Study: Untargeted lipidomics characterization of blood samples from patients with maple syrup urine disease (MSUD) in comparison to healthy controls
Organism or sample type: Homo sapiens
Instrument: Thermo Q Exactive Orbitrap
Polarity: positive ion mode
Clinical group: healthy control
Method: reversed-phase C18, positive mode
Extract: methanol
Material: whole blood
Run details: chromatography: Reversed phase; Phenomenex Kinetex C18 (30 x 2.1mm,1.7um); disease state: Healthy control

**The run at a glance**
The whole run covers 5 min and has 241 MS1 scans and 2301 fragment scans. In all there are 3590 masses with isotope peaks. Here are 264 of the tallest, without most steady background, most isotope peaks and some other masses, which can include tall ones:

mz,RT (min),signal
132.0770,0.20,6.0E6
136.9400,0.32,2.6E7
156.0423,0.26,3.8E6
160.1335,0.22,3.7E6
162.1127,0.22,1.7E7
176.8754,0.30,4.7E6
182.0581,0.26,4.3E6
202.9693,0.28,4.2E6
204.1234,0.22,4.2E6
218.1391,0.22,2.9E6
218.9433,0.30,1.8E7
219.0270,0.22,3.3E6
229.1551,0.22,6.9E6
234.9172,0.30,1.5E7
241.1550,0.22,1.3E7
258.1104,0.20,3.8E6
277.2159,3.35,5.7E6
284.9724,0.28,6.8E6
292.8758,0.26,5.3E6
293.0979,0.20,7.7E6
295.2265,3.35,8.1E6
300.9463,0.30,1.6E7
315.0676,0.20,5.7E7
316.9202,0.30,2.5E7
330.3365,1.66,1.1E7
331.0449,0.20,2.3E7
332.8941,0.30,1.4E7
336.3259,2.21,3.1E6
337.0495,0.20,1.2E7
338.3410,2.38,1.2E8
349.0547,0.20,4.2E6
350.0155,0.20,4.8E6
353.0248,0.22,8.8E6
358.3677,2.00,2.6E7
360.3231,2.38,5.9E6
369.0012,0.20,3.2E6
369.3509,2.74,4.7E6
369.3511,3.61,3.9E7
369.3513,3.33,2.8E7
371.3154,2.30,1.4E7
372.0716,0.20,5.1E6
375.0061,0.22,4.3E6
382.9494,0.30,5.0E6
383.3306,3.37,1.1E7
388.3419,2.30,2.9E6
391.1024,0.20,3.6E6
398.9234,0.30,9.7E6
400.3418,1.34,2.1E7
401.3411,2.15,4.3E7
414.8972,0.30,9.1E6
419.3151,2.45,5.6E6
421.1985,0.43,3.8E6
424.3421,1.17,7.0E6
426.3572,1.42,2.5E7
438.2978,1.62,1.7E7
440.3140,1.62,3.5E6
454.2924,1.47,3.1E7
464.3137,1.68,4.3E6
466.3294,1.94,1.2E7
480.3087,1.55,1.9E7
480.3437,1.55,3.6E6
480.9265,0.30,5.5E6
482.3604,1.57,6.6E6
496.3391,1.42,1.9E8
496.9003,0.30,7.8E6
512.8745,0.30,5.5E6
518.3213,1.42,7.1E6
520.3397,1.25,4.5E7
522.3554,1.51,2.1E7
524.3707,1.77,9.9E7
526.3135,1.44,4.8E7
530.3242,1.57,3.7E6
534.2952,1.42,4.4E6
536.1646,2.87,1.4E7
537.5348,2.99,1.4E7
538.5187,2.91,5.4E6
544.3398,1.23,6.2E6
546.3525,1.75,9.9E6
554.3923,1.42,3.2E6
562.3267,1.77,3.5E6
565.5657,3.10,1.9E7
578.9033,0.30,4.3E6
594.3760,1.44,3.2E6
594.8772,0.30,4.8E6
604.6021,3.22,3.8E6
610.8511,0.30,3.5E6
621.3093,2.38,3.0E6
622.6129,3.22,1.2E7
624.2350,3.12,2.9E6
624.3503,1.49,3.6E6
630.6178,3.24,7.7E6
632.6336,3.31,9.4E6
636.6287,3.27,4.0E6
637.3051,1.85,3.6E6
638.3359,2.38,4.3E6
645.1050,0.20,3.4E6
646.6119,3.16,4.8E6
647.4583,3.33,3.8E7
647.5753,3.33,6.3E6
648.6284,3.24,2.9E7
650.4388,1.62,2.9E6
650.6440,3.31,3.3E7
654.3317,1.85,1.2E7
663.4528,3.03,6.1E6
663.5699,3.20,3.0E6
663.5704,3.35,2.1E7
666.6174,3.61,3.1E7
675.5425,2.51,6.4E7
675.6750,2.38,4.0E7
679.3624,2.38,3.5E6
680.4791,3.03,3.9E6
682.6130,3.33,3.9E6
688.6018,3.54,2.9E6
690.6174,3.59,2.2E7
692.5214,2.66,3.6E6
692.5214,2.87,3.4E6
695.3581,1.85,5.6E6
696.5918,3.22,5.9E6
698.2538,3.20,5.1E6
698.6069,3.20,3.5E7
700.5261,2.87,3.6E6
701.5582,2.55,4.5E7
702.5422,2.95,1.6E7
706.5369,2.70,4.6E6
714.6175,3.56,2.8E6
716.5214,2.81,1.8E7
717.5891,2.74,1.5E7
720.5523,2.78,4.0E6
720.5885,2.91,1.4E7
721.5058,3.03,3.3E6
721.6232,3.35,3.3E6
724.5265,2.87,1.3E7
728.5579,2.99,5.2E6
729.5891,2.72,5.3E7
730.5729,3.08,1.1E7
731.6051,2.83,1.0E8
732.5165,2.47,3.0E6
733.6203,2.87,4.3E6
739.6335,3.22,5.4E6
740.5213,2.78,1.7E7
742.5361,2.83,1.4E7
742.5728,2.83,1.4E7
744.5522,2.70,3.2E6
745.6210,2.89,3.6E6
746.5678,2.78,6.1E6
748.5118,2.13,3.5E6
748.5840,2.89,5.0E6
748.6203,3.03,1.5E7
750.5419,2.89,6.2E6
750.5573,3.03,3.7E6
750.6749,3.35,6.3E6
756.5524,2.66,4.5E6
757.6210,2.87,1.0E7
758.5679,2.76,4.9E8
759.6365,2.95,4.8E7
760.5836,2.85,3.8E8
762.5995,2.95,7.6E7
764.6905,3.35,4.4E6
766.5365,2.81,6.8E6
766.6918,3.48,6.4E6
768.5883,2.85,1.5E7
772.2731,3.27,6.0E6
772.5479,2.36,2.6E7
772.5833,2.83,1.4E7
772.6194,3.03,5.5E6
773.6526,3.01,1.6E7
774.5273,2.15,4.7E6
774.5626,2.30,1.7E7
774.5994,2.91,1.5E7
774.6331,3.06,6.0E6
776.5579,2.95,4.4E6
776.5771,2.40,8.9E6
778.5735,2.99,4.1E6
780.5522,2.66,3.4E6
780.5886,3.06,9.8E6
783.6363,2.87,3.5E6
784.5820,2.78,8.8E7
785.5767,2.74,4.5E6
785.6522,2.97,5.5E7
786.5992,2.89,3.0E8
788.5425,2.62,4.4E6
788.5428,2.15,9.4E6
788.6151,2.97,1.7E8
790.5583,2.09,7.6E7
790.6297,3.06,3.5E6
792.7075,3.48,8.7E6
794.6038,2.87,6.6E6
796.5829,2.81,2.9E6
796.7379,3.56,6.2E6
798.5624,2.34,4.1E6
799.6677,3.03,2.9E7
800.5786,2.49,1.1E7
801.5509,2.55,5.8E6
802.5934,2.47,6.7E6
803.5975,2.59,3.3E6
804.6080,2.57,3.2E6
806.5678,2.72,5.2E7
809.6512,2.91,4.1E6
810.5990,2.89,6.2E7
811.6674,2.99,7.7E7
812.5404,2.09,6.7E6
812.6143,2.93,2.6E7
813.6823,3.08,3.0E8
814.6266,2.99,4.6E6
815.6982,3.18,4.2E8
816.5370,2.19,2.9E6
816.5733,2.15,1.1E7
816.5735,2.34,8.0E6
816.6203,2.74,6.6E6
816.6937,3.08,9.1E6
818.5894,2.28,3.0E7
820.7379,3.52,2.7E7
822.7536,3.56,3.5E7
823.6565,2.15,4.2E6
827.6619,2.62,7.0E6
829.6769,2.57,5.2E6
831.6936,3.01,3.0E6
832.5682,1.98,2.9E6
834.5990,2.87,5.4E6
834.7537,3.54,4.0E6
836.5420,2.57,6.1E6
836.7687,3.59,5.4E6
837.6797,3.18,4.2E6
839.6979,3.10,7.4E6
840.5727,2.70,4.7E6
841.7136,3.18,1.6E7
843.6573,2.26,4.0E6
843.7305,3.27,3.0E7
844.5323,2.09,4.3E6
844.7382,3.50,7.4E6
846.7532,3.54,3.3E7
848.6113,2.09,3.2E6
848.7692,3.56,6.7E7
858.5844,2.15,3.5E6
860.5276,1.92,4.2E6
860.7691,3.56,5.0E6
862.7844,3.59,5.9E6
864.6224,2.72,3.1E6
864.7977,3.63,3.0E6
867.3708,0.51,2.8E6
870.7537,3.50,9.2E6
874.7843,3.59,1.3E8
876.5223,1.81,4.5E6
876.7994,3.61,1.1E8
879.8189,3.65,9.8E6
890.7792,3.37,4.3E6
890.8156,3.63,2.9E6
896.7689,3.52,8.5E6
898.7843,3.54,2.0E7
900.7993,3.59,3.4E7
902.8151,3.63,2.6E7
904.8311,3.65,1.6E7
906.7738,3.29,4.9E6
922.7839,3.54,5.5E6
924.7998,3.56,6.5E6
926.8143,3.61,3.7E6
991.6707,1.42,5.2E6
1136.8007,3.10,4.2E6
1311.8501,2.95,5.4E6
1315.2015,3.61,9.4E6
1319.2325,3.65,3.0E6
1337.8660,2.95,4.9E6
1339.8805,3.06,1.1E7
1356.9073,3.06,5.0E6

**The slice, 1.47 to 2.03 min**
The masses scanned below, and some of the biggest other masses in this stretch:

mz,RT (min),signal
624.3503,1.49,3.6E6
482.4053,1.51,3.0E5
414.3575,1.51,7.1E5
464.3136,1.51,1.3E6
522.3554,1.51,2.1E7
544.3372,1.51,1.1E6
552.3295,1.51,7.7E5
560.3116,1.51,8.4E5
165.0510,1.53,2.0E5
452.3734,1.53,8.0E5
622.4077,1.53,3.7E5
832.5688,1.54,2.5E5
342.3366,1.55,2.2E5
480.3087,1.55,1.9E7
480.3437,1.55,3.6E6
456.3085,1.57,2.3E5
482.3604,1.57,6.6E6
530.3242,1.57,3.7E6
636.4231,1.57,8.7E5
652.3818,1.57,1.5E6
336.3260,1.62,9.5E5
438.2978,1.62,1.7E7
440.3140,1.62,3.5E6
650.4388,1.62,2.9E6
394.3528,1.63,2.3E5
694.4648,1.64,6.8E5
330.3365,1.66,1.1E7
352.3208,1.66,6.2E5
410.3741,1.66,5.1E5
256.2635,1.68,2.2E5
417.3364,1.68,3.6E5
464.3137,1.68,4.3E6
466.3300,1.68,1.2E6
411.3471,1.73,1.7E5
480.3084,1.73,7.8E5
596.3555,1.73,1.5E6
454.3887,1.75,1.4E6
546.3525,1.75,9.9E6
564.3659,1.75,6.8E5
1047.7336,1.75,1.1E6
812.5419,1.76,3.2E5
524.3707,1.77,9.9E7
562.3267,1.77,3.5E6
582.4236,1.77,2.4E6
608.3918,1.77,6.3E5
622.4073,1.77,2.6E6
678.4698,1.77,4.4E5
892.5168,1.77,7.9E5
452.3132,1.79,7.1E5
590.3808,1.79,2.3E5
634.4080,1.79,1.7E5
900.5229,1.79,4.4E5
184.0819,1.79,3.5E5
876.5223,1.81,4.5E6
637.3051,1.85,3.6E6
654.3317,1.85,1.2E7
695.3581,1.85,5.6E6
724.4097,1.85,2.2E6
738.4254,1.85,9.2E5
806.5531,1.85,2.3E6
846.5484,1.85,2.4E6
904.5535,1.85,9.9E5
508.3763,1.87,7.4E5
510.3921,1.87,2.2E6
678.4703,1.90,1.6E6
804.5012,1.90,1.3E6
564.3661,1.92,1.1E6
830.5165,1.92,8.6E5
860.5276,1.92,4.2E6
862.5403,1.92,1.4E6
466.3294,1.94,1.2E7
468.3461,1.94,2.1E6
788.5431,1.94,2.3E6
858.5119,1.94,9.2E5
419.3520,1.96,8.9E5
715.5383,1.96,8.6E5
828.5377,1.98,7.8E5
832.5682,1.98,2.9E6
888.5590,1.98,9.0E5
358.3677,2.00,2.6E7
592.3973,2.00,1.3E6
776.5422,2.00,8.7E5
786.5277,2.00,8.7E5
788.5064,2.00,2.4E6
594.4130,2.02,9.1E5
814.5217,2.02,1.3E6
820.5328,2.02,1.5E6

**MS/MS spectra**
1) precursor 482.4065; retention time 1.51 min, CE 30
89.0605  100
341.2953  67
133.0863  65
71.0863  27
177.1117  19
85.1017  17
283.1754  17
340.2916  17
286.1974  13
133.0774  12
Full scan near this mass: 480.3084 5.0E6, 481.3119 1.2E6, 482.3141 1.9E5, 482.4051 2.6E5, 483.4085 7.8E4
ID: Tentatively CCCCCCCCCCCCCOCCOCCOCCOCCOCCOCCO or a related isomer (C25H52O7, [M+NH4]+).
Possible structures for C25H52O7 [M+NH4]+ (probability):
CCCCCCCCCCCCCOCCOCCOCCOCCOCCOCCO, p=0.27
CCCCCCCCCCCC(C)OCCOCCOCCOCCOCCOCCO (in silico), p=0.07
other, p=0.66
Peak formulas, by exact mass:
m/z 71.0863 C5H11+
m/z 85.1017 C6H13+
m/z 283.1754 C12H27O7+

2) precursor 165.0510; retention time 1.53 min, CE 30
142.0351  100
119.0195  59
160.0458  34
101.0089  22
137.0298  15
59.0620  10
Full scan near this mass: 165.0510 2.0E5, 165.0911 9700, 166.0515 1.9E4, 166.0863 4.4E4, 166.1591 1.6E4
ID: Likely magnesium adduct ion: MgC6H9N2O2+.

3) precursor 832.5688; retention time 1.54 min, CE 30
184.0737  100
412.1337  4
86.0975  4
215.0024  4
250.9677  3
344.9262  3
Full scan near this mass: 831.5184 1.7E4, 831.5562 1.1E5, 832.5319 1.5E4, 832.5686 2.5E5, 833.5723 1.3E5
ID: Ion C44H83NO11P+, likely [M+H]+ of C44H82NO11P; structure open.
Peak formulas, by exact mass:
m/z 184.0737 C5H15NO4P+

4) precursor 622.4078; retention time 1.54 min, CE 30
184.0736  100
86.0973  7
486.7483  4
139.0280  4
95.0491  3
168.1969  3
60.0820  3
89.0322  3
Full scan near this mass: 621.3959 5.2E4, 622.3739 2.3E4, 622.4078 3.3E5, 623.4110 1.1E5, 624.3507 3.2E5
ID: Probably PC 23:1;O, C31H60NO9P, as [M+H]+.
Peak formulas, by exact mass:
m/z 86.0973 C5H12N+
m/z 184.0736 C5H15NO4P+

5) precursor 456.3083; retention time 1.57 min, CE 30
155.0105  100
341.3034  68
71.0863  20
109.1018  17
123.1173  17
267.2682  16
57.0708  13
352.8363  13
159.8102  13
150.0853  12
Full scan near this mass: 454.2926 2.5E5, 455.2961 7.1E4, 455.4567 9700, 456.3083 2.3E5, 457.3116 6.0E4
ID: Probably LPA 18:0, C21H43O7P, as [M+NH4]+.
Peak formulas, by exact mass:
m/z 57.0708 C4H9+
m/z 71.0863 C5H11+
m/z 109.1018 C8H13+
m/z 123.1173 C9H15+
m/z 155.0105 C3H8O5P+

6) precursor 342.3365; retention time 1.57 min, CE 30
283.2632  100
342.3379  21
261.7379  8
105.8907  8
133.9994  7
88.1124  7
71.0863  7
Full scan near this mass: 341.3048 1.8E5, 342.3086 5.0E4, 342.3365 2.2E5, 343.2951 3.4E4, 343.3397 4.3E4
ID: Fragments with one fitting formula: 88.1124 C5H14N+, 71.0863 C5H11+. No confident formula. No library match.

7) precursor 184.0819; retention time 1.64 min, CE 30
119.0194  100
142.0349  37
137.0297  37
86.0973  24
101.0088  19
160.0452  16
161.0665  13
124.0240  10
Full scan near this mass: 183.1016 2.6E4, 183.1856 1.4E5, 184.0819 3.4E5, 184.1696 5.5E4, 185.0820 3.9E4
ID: Likely magnesium adduct ion: MgC7H14NO3+.

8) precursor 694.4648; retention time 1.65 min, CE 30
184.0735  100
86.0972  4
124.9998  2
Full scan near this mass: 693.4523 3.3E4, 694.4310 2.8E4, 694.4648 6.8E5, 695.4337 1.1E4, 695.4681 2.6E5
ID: [M]+ of PC 27:1;O2, C35H69NO10P.
Peak formulas, by exact mass:
m/z 86.0972 C5H12N+
m/z 184.0735 C5H15NO4P+

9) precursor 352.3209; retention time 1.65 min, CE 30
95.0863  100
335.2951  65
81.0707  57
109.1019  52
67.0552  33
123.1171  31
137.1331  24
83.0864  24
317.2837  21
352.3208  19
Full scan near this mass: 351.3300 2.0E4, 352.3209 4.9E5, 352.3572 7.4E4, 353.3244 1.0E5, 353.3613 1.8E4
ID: Ion C22H42NO2+, likely [M+NH4]+ of C22H38O2; structure open.
Peak formulas, by exact mass:
m/z 67.0552 C5H7+
m/z 81.0707 C6H9+
m/z 83.0864 C6H11+
m/z 95.0863 C7H11+
m/z 109.1019 C8H13+
m/z 123.1171 C9H15+
m/z 137.1331 C10H17+
m/z 335.2951 C22H39O2+
m/z 352.3208 precursor

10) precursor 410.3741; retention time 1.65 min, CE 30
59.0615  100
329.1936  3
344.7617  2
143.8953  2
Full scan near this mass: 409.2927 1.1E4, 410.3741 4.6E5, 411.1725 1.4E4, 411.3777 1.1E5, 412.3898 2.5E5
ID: Fragments with one fitting formula: 59.0615 C2H7N2+. Formula candidates: C24H48N3O2+ 0.10. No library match.

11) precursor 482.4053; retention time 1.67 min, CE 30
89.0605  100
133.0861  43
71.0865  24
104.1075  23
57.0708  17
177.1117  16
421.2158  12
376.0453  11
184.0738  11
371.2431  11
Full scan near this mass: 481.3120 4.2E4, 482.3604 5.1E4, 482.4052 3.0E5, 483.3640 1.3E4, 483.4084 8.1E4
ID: Composition C25H56NO7+; not identified further.
Peak formulas, by exact mass:
m/z 57.0708 C4H9+
m/z 71.0865 C5H11+

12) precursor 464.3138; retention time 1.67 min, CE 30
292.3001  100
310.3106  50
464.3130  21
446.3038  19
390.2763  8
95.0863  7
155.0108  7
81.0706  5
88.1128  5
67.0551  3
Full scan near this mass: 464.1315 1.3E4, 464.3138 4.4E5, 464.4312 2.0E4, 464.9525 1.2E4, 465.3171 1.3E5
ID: Ion C23H47NO6P+, likely [M+H]+ of C23H46NO6P; structure open.
Possible structures for C23H46NO6P [M+H]+ (probability):
CCCCCC=CCC=CCCCCCCCCNCCOP(=O)(O)OCC(O)CO (in silico), p=0.13
other, p=0.87
Peak formulas, by exact mass:
m/z 81.0706 C6H9+
m/z 88.1128 C5H14N+
m/z 95.0863 C7H11+
m/z 155.0108 C3H8O5P+
m/z 292.3001 C20H38N+
m/z 310.3106 C20H40NO+
m/z 446.3038 C23H45NO5P+
m/z 464.3130 precursor

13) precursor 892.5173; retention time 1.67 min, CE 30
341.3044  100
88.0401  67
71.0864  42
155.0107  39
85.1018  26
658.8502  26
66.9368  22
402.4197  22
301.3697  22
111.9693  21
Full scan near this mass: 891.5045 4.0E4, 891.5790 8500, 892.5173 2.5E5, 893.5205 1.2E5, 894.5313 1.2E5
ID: Fragments with one fitting formula: 88.0401 C3H6NO2+, 85.1018 C6H13+, 71.0864 C5H11+. No confident formula. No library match.

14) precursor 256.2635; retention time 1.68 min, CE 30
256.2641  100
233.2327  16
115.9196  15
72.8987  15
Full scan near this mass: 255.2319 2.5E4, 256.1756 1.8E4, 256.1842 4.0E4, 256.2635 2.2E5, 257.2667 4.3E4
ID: Ion formula probably C16H34NO+.

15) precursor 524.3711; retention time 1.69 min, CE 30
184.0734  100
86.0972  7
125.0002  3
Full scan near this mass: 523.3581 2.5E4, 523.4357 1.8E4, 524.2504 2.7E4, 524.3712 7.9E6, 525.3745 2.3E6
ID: Composition C26H55NO7P+; not identified further. Class: Glycerophospholipids.
Peak formulas, by exact mass:
m/z 86.0972 C5H12N+
m/z 184.0734 C5H15NO4P+

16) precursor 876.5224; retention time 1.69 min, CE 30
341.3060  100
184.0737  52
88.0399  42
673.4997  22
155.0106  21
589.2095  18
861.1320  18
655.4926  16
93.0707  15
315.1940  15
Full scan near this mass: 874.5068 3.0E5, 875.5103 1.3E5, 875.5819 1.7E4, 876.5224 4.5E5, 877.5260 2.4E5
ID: Fragments with one fitting formula: 93.0707 C7H9+, 88.0399 C3H6NO2+. No confident formula. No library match.

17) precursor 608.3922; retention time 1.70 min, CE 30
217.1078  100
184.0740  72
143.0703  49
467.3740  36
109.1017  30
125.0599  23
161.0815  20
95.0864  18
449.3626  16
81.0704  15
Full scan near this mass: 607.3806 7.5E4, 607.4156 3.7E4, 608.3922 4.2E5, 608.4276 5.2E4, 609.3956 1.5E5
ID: Ion formula probably C30H59NO9P+.
Peak formulas, by exact mass:
m/z 81.0704 C6H9+
m/z 95.0864 C7H11+
m/z 109.1017 C8H13+
m/z 125.0599 C7H9O2+
m/z 143.0703 C7H11O3+
m/z 161.0815 C7H13O4+
m/z 184.0740 C5H15NO4P+
m/z 217.1078 C10H17O5+
m/z 467.3740 C28H51O5+

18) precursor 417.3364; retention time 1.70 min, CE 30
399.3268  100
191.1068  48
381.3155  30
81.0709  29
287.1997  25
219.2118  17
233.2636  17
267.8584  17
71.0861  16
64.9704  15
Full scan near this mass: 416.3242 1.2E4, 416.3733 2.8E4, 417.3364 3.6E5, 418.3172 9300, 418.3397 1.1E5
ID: Ion formula probably C27H45O3+.
Peak formulas, by exact mass:
m/z 71.0861 C5H11+
m/z 81.0709 C6H9+
m/z 191.1068 C12H15O2+
m/z 219.2118 C16H27+
m/z 381.3155 C27H41O+
m/z 399.3268 C27H43O2+

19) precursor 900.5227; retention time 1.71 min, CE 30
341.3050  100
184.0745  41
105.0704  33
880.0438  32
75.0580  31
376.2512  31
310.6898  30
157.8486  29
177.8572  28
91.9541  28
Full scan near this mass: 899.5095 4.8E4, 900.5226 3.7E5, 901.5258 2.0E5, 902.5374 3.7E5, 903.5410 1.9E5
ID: Fragments with one fitting formula: 105.0704 C8H9+. No confident formula. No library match.

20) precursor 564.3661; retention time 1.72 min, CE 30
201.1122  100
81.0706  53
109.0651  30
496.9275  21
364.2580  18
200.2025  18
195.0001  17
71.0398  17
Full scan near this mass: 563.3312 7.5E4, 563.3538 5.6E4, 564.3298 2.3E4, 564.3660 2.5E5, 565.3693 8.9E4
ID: Ion formula probably C26H56NNaO8P+. Another ion of the same compound would help confirm this.
Peak formulas, by exact mass:
m/z 81.0706 C6H9+
m/z 109.0651 C7H9O+
m/z 200.2025 C12H26NO+
m/z 201.1122 C10H17O4+

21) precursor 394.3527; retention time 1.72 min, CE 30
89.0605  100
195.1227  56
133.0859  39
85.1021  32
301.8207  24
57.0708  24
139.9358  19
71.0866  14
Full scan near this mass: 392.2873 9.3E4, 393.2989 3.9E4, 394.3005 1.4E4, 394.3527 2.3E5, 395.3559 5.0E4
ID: Ion C21H48NO5+, likely [M+NH4]+ of C21H44O5; structure open.
Peak formulas, by exact mass:
m/z 57.0708 C4H9+
m/z 71.0866 C5H11+
m/z 85.1021 C6H13+

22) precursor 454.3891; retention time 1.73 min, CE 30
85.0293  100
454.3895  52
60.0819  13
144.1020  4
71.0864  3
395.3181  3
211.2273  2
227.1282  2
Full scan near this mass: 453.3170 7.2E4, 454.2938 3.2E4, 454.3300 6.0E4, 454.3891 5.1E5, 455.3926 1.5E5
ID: Lipid: CAR 20:1 (C27H51NO4, [M+H]+).
Peak formulas, by exact mass:
m/z 60.0819 C3H10N+
m/z 85.0293 C4H5O2+
m/z 454.3895 precursor

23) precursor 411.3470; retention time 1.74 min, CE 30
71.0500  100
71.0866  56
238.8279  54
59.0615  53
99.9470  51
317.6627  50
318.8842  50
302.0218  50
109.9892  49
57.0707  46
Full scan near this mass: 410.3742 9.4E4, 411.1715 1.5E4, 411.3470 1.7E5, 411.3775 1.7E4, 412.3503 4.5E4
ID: Ion formula probably C25H47O4+. Some main peaks are unassigned, so the spectrum may be mixed.

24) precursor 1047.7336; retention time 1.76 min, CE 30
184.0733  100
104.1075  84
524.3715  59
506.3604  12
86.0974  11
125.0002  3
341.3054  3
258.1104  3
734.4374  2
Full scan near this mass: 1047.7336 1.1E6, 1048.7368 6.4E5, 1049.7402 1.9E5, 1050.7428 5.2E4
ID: Appears at about the same time as scan 15, and the two masses fit one molecule, C26H54NO7P, as [M+H]+ there and [2M+H]+ here. That would make the ion C52H109N2O14P2+.
Peak formulas, by exact mass:
m/z 86.0974 C5H12N+
m/z 104.1075 C5H14NO+
m/z 184.0733 C5H15NO4P+

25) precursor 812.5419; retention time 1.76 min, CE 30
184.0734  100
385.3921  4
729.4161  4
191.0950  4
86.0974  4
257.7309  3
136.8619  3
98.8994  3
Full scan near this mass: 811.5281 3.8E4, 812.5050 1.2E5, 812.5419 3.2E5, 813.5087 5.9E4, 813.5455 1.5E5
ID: Ion formula probably C42H80NNaO10P+. Another ion of the same compound would help confirm this.

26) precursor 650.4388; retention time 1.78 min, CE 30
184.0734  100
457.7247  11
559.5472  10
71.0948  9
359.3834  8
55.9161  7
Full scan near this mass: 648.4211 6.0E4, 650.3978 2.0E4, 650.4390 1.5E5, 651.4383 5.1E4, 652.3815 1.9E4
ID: Tentatively the lipid PC 25:1;O (C33H64NO9P, [M+H]+).
Peak formulas, by exact mass:
m/z 184.0734 C5H15NO4P+

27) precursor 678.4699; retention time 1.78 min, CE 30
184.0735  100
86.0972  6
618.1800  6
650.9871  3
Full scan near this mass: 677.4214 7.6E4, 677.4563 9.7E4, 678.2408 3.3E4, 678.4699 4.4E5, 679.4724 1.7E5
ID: Ion formula probably C35H69NO9P+.
Peak formulas, by exact mass:
m/z 86.0972 C5H12N+
m/z 184.0735 C5H15NO4P+

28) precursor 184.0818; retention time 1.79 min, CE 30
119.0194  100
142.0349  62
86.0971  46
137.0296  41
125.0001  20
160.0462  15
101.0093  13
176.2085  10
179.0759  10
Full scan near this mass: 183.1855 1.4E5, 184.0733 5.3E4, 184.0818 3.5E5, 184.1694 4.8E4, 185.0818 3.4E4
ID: Losses from the precursor: C3H6 to 142.0349. No confident formula. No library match.

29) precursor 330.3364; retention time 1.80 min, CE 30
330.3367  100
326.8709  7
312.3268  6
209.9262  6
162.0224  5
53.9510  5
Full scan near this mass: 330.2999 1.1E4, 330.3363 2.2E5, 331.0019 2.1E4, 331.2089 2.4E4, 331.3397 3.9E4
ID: Ion formula probably C20H44NO2+.

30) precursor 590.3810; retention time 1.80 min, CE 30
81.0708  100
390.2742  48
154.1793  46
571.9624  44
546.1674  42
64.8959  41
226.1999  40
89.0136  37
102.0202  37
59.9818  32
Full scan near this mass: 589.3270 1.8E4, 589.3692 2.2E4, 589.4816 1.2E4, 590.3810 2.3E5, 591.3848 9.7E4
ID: Ion formula probably C30H57NO8P+. Another ion of the same compound would help confirm this. Some main peaks are unassigned, so the spectrum may be mixed.

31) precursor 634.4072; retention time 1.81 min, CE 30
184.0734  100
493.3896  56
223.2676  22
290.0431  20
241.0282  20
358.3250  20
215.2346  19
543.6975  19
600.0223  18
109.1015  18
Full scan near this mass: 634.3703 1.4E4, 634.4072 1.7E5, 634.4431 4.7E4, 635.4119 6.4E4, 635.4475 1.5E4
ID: Ion formula probably C32H61NO9P+. Class: Glycerophospholipids.
Peak formulas, by exact mass:
m/z 109.1015 C8H13+
m/z 184.0734 C5H15NO4P+
m/z 241.0282 C10H10O5P+
m/z 290.0431 C10H13NO7P+
m/z 493.3896 C30H53O5+

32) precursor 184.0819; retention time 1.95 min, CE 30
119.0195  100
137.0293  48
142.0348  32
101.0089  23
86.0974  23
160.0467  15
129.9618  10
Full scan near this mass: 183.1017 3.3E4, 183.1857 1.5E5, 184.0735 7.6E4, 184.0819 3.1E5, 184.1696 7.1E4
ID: Likely magnesium adduct ion: MgC7H14NO3+.

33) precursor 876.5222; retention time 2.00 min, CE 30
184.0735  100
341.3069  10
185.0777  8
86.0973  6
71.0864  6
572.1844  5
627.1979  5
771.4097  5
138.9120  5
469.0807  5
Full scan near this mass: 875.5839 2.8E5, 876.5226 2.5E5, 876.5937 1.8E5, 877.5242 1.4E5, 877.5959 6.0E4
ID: Fragments with one fitting formula: 86.0973 C5H12N+, 71.0864 C5H11+. No confident formula. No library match.

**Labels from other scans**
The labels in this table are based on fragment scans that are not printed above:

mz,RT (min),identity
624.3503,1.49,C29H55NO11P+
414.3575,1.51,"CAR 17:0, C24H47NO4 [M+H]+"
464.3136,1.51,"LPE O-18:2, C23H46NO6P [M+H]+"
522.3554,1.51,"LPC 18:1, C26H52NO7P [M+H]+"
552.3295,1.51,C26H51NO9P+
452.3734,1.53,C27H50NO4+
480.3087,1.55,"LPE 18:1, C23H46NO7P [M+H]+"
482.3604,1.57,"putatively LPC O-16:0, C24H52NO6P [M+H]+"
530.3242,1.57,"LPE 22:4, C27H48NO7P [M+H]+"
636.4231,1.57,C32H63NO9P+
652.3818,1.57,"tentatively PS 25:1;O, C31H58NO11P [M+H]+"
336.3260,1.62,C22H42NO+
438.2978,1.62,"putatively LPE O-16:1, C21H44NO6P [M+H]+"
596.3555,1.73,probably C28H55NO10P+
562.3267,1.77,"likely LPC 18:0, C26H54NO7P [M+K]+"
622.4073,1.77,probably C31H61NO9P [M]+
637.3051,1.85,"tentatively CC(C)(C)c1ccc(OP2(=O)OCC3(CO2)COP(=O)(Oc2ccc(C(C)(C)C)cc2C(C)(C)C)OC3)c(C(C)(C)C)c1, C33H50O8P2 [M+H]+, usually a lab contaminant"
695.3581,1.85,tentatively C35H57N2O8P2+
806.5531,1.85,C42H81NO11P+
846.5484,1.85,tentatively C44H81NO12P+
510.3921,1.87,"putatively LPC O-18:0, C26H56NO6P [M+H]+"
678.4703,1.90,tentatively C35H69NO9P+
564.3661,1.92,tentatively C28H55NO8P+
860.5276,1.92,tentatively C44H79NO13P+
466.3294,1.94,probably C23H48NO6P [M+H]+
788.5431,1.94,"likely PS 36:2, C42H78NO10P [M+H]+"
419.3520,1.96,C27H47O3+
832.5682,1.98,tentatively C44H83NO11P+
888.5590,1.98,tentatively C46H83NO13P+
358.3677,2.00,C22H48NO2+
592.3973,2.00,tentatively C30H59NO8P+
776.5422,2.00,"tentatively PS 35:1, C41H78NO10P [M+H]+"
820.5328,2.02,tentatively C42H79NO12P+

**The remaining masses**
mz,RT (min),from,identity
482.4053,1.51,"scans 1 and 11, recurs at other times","tentatively CCCCCCCCCCCCCOCCOCCOCCOCCOCCOCCO or an isomer, C25H52O7 [M+NH4]+, usually a lab contaminant (perhaps background, or a peak's tail)"
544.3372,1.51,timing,probably [M+Na]+ of the molecule that gives 522.3554 (LPC 18:1)
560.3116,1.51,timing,probably [M+K]+ of the molecule that gives 522.3554 (LPC 18:1)
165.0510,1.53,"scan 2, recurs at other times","probably a magnesium adduct ion (perhaps background, or a peak's tail)"
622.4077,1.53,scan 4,"likely PC 23:1;O, C31H60NO9P [M+H]+"
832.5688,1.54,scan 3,probably C44H82NO11P [M+H]+
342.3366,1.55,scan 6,unassigned
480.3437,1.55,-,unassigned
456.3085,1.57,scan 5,"likely LPA 18:0, C21H43O7P [M+NH4]+"
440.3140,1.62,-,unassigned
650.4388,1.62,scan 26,"tentatively PC 25:1;O, C33H64NO9P [M+H]+"
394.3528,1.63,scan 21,probably C21H44O5 [M+NH4]+
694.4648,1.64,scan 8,"PC 27:1;O2, C35H69NO10P [M]+"
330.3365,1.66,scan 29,tentatively C20H44NO2+
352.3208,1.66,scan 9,probably C22H38O2 [M+NH4]+
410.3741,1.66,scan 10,unassigned
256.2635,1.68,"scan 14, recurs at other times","tentatively C16H34NO+ (perhaps background, or a peak's tail)"
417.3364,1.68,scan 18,tentatively C27H45O3+
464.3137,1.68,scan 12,probably C23H46NO6P [M+H]+
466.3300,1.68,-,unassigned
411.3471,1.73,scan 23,tentatively C25H47O4+ (the spectrum may be mixed)
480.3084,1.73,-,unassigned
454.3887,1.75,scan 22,"CAR 20:1, C27H51NO4 [M+H]+"
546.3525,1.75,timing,probably [M+Na]+ of the molecule that gives 562.3267 (likely LPC 18:0)
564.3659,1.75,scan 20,tentatively C26H56NNaO8P+
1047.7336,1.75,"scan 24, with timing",probably [2M+H]+ of the molecule that gives 562.3267 (likely LPC 18:0)
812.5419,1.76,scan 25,tentatively C42H80NNaO10P+
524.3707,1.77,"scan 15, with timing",probably [M+H]+ of the molecule that gives 562.3267 (likely LPC 18:0)
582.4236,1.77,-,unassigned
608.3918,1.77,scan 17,tentatively C30H59NO9P+
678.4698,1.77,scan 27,tentatively C35H69NO9P+
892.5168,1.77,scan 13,unassigned
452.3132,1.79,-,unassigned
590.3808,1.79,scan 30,tentatively C30H57NO8P+ (the spectrum may be mixed)
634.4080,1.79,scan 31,tentatively C32H61NO9P+
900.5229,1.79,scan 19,unassigned
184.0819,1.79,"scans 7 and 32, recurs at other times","probably a magnesium adduct ion (perhaps background, or a peak's tail)"
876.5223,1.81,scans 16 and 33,unassigned
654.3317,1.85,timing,"probably [M+NH4]+ of the molecule that gives 637.3051 (C33H50O8P2), usually a lab contaminant"
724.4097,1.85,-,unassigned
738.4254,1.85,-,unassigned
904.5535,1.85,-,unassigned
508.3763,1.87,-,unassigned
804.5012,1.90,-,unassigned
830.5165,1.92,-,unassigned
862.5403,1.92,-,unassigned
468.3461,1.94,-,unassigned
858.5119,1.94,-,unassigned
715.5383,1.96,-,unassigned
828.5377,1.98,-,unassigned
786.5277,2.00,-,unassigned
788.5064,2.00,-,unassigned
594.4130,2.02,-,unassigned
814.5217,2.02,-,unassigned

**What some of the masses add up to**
- At 1.51 min, 3 masses probably come from one molecule, LPC 18:1 (C26H52NO7P): 522.3554 [M+H]+, 544.3372 [M+Na]+ and 560.3116 [M+K]+.
- At 1.77 min, 4 masses probably come from one molecule, likely LPC 18:0 (C26H54NO7P): 562.3267 [M+K]+, 524.3707 [M+H]+, 546.3525 [M+Na]+ and 1047.7336 [2M+H]+.
- At 1.85 min, 2 masses probably come from one molecule, tentatively CC(C)(C)c1ccc(OP2(=O)OCC3(CO2)COP(=O)(Oc2ccc(C(C)(C)C)cc2C(C)(C)C)OC3)c(C(C)(C)C)c1 (C33H50O8P2), usually a lab contaminant: 637.3051 [M+H]+ and 654.3317 [M+NH4]+.